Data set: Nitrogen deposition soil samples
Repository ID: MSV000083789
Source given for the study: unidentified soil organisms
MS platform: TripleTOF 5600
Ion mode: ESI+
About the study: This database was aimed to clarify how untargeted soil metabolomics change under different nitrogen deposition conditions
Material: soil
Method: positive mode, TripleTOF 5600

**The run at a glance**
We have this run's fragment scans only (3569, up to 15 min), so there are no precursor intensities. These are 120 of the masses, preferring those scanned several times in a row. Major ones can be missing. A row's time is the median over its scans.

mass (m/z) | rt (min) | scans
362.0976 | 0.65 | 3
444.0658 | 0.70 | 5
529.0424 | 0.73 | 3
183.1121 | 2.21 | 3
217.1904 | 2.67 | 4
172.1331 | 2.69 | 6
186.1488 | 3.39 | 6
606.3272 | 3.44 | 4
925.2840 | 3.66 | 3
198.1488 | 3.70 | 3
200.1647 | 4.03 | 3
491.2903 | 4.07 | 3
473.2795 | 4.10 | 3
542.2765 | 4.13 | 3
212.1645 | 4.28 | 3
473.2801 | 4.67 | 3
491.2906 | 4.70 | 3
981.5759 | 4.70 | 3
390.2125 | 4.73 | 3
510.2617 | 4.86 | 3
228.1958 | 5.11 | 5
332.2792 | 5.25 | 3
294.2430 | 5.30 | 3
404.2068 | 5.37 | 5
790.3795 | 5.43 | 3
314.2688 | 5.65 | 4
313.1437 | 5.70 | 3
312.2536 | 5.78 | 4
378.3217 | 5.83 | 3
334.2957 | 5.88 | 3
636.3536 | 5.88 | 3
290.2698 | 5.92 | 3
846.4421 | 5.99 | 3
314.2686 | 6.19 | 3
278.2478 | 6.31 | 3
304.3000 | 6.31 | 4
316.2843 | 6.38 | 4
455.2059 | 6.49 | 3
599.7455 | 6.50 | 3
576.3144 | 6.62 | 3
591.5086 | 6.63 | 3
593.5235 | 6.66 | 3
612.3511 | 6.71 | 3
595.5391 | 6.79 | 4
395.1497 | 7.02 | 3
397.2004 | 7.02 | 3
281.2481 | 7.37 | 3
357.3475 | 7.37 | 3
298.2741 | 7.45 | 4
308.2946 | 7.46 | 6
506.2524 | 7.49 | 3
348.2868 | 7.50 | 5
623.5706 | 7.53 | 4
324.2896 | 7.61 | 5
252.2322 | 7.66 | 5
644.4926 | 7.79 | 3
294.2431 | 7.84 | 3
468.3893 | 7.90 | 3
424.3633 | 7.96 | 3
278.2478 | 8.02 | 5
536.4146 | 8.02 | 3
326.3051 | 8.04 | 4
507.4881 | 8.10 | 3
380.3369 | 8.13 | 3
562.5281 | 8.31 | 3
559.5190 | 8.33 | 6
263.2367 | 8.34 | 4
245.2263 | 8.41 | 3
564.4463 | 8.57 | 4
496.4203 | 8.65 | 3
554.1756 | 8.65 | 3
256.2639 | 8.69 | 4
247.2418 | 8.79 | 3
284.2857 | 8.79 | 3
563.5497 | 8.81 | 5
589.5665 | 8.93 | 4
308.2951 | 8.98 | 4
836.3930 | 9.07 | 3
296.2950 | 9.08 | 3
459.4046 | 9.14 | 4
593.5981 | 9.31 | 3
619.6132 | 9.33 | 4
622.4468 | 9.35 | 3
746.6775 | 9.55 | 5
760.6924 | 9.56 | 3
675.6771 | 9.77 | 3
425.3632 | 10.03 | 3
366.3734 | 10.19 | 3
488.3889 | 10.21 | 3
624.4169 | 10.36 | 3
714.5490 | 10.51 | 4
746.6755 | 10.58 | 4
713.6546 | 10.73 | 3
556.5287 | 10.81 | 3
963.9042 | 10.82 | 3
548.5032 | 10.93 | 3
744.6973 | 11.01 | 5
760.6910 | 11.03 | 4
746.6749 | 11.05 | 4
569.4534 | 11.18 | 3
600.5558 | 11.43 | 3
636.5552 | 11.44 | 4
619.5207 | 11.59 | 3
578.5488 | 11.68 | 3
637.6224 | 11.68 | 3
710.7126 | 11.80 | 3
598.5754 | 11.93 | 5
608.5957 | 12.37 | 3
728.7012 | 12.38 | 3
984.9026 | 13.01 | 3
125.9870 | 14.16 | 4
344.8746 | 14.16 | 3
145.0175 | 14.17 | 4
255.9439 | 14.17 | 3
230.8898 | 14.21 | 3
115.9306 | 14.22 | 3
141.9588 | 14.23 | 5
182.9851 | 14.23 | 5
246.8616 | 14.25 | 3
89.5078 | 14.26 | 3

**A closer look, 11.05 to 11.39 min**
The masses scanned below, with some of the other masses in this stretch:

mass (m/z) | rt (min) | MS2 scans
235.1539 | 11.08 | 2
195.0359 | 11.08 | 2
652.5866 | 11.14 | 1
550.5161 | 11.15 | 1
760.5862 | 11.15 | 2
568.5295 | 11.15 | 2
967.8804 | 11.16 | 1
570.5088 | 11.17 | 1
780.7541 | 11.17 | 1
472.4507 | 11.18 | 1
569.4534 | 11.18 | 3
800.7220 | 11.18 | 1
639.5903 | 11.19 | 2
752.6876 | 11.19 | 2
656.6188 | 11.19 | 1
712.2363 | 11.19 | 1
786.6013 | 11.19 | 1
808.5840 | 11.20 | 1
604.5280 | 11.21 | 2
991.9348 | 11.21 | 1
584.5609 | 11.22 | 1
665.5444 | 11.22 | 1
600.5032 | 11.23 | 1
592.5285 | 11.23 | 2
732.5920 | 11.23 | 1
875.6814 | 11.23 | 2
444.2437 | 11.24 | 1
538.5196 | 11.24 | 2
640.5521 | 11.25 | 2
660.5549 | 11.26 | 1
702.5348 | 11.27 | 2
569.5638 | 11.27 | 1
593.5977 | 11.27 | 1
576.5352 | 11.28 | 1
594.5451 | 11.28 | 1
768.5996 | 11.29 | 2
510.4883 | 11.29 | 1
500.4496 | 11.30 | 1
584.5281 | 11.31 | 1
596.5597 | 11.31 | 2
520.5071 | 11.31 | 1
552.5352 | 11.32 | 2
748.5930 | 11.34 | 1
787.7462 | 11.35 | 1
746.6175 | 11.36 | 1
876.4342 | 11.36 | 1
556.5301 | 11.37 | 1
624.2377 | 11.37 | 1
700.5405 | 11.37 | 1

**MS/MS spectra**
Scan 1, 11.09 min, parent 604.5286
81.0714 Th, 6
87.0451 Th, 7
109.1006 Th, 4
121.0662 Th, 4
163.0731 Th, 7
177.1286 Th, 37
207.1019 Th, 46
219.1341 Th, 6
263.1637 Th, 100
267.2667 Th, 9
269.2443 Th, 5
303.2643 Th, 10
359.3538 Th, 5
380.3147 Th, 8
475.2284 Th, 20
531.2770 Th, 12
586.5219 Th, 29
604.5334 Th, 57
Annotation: Best ion formula, uncertain: C38H70NO4+.
Annotated peaks: m/z 604.5334 C38H70NO4+ (precursor) | m/z 586.5219 C38H68NO3+ loss of H2O | m/z 380.3147 C23H42NO3+ | m/z 269.2443 C17H33O2+ | m/z 267.2667 C18H35O+ | m/z 263.1637 C16H23O3+ | m/z 207.1019 C12H15O3+ | m/z 177.1286 C12H17O+ | m/z 109.1006 C8H13+ | m/z 87.0451 C4H7O2+ | m/z 81.0714 C6H9+

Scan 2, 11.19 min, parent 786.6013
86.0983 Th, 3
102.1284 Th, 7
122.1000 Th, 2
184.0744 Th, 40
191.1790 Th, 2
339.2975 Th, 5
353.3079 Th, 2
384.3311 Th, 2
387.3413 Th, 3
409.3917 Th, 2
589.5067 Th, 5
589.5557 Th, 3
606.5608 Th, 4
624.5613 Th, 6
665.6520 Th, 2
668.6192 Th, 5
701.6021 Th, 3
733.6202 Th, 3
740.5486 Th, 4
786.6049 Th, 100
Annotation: phosphatidylcholine; PC 36:2; C44H84NO8P; [M+H]+.
Annotated peaks: m/z 786.6049 C44H85NO8P+ (precursor) | m/z 668.6192 C41H82NO5+ | m/z 589.5557 C39H73O3+ | m/z 191.1790 C14H23+ | m/z 102.1284 C6H16N+

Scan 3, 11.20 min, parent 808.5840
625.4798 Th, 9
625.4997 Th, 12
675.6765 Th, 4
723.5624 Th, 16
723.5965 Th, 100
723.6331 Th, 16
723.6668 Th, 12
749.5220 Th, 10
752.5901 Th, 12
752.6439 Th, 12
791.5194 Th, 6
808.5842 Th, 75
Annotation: Elutes with scan 2, and together they fit one molecule, C44H84NO8P, as [M+H]+ there and [M+Na]+ here. The ion is then C44H84NNaO8P+.

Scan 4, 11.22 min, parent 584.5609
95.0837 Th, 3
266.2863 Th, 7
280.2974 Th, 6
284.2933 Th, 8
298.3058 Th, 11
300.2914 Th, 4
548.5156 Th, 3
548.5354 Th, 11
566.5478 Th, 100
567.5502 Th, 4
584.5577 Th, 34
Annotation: A weak lead: Cer 36:0;O3, C36H73NO4, [M+H]+.
Annotated peaks: m/z 584.5577 C36H74NO4+ (precursor) | m/z 566.5478 C36H72NO3+ loss of H2O | m/z 548.5354 C36H70NO2+ loss of 2 H2O | m/z 300.2914 C18H38NO2+ | m/z 284.2933 C18H38NO+ | m/z 280.2974 C19H38N+ | m/z 266.2863 C18H36N+

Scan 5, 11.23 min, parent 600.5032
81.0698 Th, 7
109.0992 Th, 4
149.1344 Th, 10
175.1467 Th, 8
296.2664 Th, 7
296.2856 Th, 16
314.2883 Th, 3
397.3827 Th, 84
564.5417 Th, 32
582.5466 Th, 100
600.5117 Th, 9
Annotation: Likely inorganic or metal-containing ion.

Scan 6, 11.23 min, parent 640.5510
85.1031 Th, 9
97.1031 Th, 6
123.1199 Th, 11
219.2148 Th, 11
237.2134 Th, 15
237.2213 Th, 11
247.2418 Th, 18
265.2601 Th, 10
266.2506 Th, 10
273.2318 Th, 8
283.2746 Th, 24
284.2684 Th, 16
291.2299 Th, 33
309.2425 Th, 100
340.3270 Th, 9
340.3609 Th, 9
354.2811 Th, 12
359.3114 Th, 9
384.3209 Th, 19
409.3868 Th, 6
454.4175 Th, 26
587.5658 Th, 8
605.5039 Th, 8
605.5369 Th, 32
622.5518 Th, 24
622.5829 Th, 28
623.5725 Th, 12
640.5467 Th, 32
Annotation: Best ion formula, uncertain: C38H74NO6+. A better scan would help confirm this.
Annotated peaks: m/z 640.5467 C38H74NO6+ (precursor) | m/z 359.3114 C21H43O4+ | m/z 309.2425 C19H33O3+ | m/z 291.2299 C19H31O2+ | m/z 247.2418 C18H31+ | m/z 237.2213 C16H29O+

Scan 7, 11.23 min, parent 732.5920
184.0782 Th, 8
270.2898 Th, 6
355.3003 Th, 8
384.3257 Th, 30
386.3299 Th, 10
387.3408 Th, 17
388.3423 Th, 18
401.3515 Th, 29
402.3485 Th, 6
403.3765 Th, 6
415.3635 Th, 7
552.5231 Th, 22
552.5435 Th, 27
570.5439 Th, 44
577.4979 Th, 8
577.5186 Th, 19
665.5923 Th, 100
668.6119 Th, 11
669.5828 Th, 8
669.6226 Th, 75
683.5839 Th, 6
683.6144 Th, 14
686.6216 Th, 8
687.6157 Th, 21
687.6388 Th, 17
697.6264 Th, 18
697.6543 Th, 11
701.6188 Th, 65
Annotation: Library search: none. Ranked ion formulas (unconfirmed): C41H83NO7P+ 0.62. If right, neutral C41H82NO7P, [M+H]+. Assuming C41H83NO7P+: assigned product ions: 577.5186 C37H69O4+, 570.5439 C35H72NO4+, 552.5435 C39H70N+, 403.3765 C24H51O4+, 388.3423 C22H46NO4+, 384.3257 C26H42NO+, 355.3003 C25H39O+. Losses from the precursor: C6H12O6 to 552.5231.

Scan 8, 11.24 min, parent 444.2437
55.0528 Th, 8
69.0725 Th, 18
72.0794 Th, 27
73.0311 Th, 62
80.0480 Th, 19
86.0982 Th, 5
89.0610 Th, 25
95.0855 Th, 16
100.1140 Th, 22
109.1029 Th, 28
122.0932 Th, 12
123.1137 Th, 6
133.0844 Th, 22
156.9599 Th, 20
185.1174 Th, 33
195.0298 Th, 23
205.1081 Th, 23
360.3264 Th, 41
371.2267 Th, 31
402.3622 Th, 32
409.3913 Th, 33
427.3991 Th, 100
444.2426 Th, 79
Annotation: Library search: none. Formula: undetermined. By mass alone: 89.0610 C4H9O2+, 72.0794 C4H10N+, 55.0528 C4H7+. Commonly read as 89.0610 (polyethylene glycol unit), though other structures fit.

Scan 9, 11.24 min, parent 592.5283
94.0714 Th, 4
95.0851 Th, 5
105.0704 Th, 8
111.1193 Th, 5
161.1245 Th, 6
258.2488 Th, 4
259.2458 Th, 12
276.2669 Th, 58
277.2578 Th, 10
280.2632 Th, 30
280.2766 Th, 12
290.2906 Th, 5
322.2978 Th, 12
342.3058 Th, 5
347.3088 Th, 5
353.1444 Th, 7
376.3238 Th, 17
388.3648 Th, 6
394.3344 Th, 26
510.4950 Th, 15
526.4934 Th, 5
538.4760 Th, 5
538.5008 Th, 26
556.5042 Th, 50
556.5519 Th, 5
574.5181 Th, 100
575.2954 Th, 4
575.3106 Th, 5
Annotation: Likely the lipid Cer 37:3;O3 (C37H69NO4, [M+H]+). A better scan would help confirm this.
Annotated peaks: m/z 574.5181 C37H68NO3+ loss of H2O | m/z 556.5042 C37H66NO2+ loss of 2 H2O | m/z 538.5008 C37H64NO+ loss of 3 H2O | m/z 526.4934 C36H64NO+ | m/z 394.3344 C24H44NO3+ | m/z 376.3238 C24H42NO2+ | m/z 280.2632 C18H34NO+ | m/z 276.2669 C19H34N+ | m/z 105.0704 C8H9+ | m/z 95.0851 C7H11+

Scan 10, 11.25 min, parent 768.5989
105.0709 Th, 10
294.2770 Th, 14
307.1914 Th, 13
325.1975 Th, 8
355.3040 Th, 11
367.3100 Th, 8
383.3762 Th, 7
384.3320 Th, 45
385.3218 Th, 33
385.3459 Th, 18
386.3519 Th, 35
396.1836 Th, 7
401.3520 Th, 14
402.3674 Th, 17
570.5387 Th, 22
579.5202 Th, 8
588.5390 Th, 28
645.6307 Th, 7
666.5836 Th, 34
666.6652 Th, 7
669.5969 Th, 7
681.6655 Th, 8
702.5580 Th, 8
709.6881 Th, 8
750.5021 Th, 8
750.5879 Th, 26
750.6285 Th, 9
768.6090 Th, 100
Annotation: Best ion formula, uncertain: C44H82NO9+.
Annotated peaks: m/z 750.5879 C44H80NO8+ loss of H2O | m/z 702.5580 C39H76NO9+ loss of C5H6 | m/z 669.5969 C41H81O6+ loss of C3HNO3 | m/z 588.5390 C38H70NO3+ | m/z 385.3459 C27H45O+ | m/z 307.1914 C18H27O4+ | m/z 294.2770 C19H36NO+ | m/z 105.0709 C8H9+

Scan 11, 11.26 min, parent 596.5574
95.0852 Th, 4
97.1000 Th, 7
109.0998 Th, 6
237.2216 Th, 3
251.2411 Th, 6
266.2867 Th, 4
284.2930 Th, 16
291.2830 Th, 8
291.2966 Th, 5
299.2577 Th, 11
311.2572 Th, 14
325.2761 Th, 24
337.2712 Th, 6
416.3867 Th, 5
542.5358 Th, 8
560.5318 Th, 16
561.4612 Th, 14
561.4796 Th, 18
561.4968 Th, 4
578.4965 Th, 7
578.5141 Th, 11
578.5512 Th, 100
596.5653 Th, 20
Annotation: Ion C37H74NO4+, likely [M+H]+ of C37H73NO4; structure open. Class: Sphingolipids. A better scan would help confirm this.
Annotated peaks: m/z 596.5653 C37H74NO4+ (precursor) | m/z 578.5512 C37H72NO3+ loss of H2O | m/z 311.2572 C19H35O3+ | m/z 299.2577 C18H35O3+ | m/z 284.2930 C18H38NO+ | m/z 266.2867 C18H36N+ | m/z 109.0998 C8H13+ | m/z 97.1000 C7H13+

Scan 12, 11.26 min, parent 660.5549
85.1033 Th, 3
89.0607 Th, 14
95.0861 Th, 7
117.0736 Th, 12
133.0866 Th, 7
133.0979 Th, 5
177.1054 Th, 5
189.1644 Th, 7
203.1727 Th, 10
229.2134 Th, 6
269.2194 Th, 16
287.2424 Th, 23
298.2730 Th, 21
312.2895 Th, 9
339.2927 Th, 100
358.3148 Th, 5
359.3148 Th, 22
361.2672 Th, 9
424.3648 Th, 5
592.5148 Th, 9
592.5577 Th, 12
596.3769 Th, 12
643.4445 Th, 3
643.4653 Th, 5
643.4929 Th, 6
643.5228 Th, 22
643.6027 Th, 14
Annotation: Composition C41H74NO5+; not identified further. Class: Glycerolipids.
Annotated peaks: m/z 643.5228 C41H71O5+ loss of NH3 | m/z 359.3148 C21H43O4+ | m/z 312.2895 C19H38NO2+ | m/z 298.2730 C18H36NO2+ | m/z 229.2134 C14H29O2+ | m/z 189.1644 C14H21+ | m/z 95.0861 C7H11+

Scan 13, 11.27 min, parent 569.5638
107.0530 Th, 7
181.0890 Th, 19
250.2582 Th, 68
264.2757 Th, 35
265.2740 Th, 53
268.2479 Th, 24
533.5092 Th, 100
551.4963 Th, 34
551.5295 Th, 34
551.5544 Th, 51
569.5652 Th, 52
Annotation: Best ion formula, uncertain: C35H73N2O3+. This ion alone may not settle the call.

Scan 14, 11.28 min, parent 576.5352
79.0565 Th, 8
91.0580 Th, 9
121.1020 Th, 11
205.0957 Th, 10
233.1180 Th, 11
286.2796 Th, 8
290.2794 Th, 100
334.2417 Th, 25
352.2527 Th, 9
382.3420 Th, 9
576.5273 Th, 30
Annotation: Best ion formula, uncertain: C37H70NO3+.

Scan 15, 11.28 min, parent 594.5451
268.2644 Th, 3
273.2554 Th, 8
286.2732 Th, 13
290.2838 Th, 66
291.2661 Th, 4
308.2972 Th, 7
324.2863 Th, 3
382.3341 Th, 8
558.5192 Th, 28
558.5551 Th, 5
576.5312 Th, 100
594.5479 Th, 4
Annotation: Likely the lipid Cer 37:2;O3 (C37H71NO4, [M+H]+).
Annotated peaks: m/z 594.5479 C37H72NO4+ (precursor) | m/z 576.5312 C37H70NO3+ loss of H2O | m/z 558.5192 C37H68NO2+ loss of 2 H2O | m/z 382.3341 C23H44NO3+ | m/z 308.2972 C20H38NO+ | m/z 290.2838 C20H36N+ | m/z 286.2732 C17H36NO2+ | m/z 273.2554 C20H33+

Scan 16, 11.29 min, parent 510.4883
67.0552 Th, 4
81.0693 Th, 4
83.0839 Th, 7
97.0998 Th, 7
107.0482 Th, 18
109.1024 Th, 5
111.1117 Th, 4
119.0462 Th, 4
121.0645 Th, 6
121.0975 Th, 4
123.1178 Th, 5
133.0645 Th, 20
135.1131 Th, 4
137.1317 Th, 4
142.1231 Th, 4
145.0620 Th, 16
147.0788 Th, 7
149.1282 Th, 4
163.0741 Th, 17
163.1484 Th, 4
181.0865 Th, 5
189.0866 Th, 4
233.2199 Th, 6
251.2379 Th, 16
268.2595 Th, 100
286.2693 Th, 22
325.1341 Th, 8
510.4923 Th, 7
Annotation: Composition C32H64NO3+; not identified further. Much of the strong signal is not assigned to this ion.

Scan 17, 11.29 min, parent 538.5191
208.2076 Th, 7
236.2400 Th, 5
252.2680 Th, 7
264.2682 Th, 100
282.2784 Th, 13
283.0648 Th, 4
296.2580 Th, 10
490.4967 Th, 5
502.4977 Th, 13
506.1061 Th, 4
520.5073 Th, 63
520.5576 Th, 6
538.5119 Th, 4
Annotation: Lipid: Cer 18:1;O2/16:0 (C34H67NO3, [M+H]+).
Annotated peaks: m/z 520.5073 C34H66NO2+ loss of H2O | m/z 502.4977 C34H64NO+ loss of 2 H2O | m/z 490.4967 C33H64NO+ loss of CH4O2 | m/z 296.2580 C18H34NO2+ | m/z 282.2784 C18H36NO+ | m/z 264.2682 C18H34N+ | m/z 252.2680 C17H34N+ | m/z 208.2076 C14H26N+

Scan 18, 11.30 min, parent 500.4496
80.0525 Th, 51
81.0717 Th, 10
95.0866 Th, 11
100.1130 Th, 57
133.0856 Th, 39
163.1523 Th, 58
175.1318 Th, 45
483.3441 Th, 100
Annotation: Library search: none. Formula: undetermined. By mass alone: 100.1130 C6H14N+, 95.0866 C7H11+.

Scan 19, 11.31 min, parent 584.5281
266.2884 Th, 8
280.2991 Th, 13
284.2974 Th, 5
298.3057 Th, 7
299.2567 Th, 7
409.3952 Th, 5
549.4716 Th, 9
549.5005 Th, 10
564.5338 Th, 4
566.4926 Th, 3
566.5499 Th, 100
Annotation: Composition C35H70NO5+; not identified further. Much of the strong signal is not assigned to this ion.

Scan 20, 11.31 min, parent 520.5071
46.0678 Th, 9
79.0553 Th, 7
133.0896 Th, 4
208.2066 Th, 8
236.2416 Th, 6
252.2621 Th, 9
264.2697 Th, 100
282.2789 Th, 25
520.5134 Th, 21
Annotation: Appears at about the same time as scan 17, and the two masses fit one molecule, C34H67NO3, as [M+H]+ there and [M+H-H2O]+ here. The ion is then C34H66NO2+.
Annotated peaks: m/z 520.5134 C34H66NO2+ (precursor) | m/z 282.2789 C18H36NO+ | m/z 264.2697 C18H34N+ | m/z 208.2066 C14H26N+ | m/z 79.0553 C6H7+

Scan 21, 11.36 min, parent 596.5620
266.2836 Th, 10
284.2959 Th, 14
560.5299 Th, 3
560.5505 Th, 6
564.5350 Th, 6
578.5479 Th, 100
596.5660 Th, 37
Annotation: Ion C37H74NO4+, likely [M+H]+ of C37H73NO4; structure open. Class: Sphingolipids.
Annotated peaks: m/z 596.5660 C37H74NO4+ (precursor) | m/z 578.5479 C37H72NO3+ loss of H2O | m/z 564.5350 C36H70NO3+ loss of CH4O | m/z 284.2959 C18H38NO+ | m/z 266.2836 C18H36N+

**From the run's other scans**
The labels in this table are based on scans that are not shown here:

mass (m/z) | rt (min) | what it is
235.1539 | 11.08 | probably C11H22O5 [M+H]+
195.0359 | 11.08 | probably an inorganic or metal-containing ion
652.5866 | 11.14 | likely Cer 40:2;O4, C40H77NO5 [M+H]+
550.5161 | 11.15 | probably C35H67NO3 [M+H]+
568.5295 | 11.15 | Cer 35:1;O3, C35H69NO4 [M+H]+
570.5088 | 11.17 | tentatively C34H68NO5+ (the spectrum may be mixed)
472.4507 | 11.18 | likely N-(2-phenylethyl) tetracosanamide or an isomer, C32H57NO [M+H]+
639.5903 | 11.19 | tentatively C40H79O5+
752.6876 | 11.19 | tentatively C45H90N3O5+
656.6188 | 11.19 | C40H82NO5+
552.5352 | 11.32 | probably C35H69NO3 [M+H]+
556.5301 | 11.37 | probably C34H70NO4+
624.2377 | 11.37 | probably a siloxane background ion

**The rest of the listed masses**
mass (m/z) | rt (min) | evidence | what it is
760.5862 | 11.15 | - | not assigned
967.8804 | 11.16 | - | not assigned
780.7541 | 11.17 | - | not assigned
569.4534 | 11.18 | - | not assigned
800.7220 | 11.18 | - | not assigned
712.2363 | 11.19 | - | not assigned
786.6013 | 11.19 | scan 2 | PC 36:2, C44H84NO8P [M+H]+
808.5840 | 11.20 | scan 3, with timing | probably [M+Na]+ of the molecule that gives 786.6013 (PC 36:2)
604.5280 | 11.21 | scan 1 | tentatively C38H70NO4+
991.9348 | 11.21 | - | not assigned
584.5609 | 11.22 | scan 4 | tentatively Cer 36:0;O3, C36H73NO4 [M+H]+
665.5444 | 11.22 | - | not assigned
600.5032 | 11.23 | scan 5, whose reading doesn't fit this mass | not assigned
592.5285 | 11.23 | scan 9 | likely Cer 37:3;O3, C37H69NO4 [M+H]+
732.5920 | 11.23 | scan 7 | not assigned
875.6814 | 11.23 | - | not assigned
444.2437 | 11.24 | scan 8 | not assigned
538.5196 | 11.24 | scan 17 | Cer 18:1;O2/16:0, C34H67NO3 [M+H]+
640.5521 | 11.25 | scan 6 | tentatively C38H74NO6+
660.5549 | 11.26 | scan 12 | C41H74NO5+
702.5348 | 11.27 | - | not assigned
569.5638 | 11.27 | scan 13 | tentatively C35H73N2O3+
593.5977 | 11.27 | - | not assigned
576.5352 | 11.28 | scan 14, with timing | probably [M+H-H2O]+ of the molecule that gives 594.5451 (likely Cer 37:2;O3)
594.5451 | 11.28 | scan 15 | likely Cer 37:2;O3, C37H71NO4 [M+H]+
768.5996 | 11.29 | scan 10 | tentatively C44H82NO9+
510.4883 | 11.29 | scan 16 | probably C32H64NO3+ (the spectrum may be mixed)
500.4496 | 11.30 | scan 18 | not assigned
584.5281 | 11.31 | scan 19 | probably C35H70NO5+ (the spectrum may be mixed)
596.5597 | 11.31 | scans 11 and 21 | probably C37H73NO4 [M+H]+
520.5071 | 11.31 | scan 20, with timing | probably [M+H-H2O]+ of the molecule that gives 538.5196 (Cer 18:1;O2/16:0)
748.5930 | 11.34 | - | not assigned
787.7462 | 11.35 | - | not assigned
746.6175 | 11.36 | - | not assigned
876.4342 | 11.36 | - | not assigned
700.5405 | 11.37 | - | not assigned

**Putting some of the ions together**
- At 11.19 min, 2 masses probably come from one molecule, PC 36:2 (C44H84NO8P): 786.6013 [M+H]+ and 808.5840 [M+Na]+.
- At 11.24 min, 2 masses probably come from one molecule, Cer 18:1;O2/16:0 (C34H67NO3): 538.5196 [M+H]+ and 520.5071 [M+H-H2O]+.
- At 11.28 min, 2 masses probably come from one molecule, likely Cer 37:2;O3 (C37H71NO4): 594.5451 [M+H]+ and 576.5352 [M+H-H2O]+.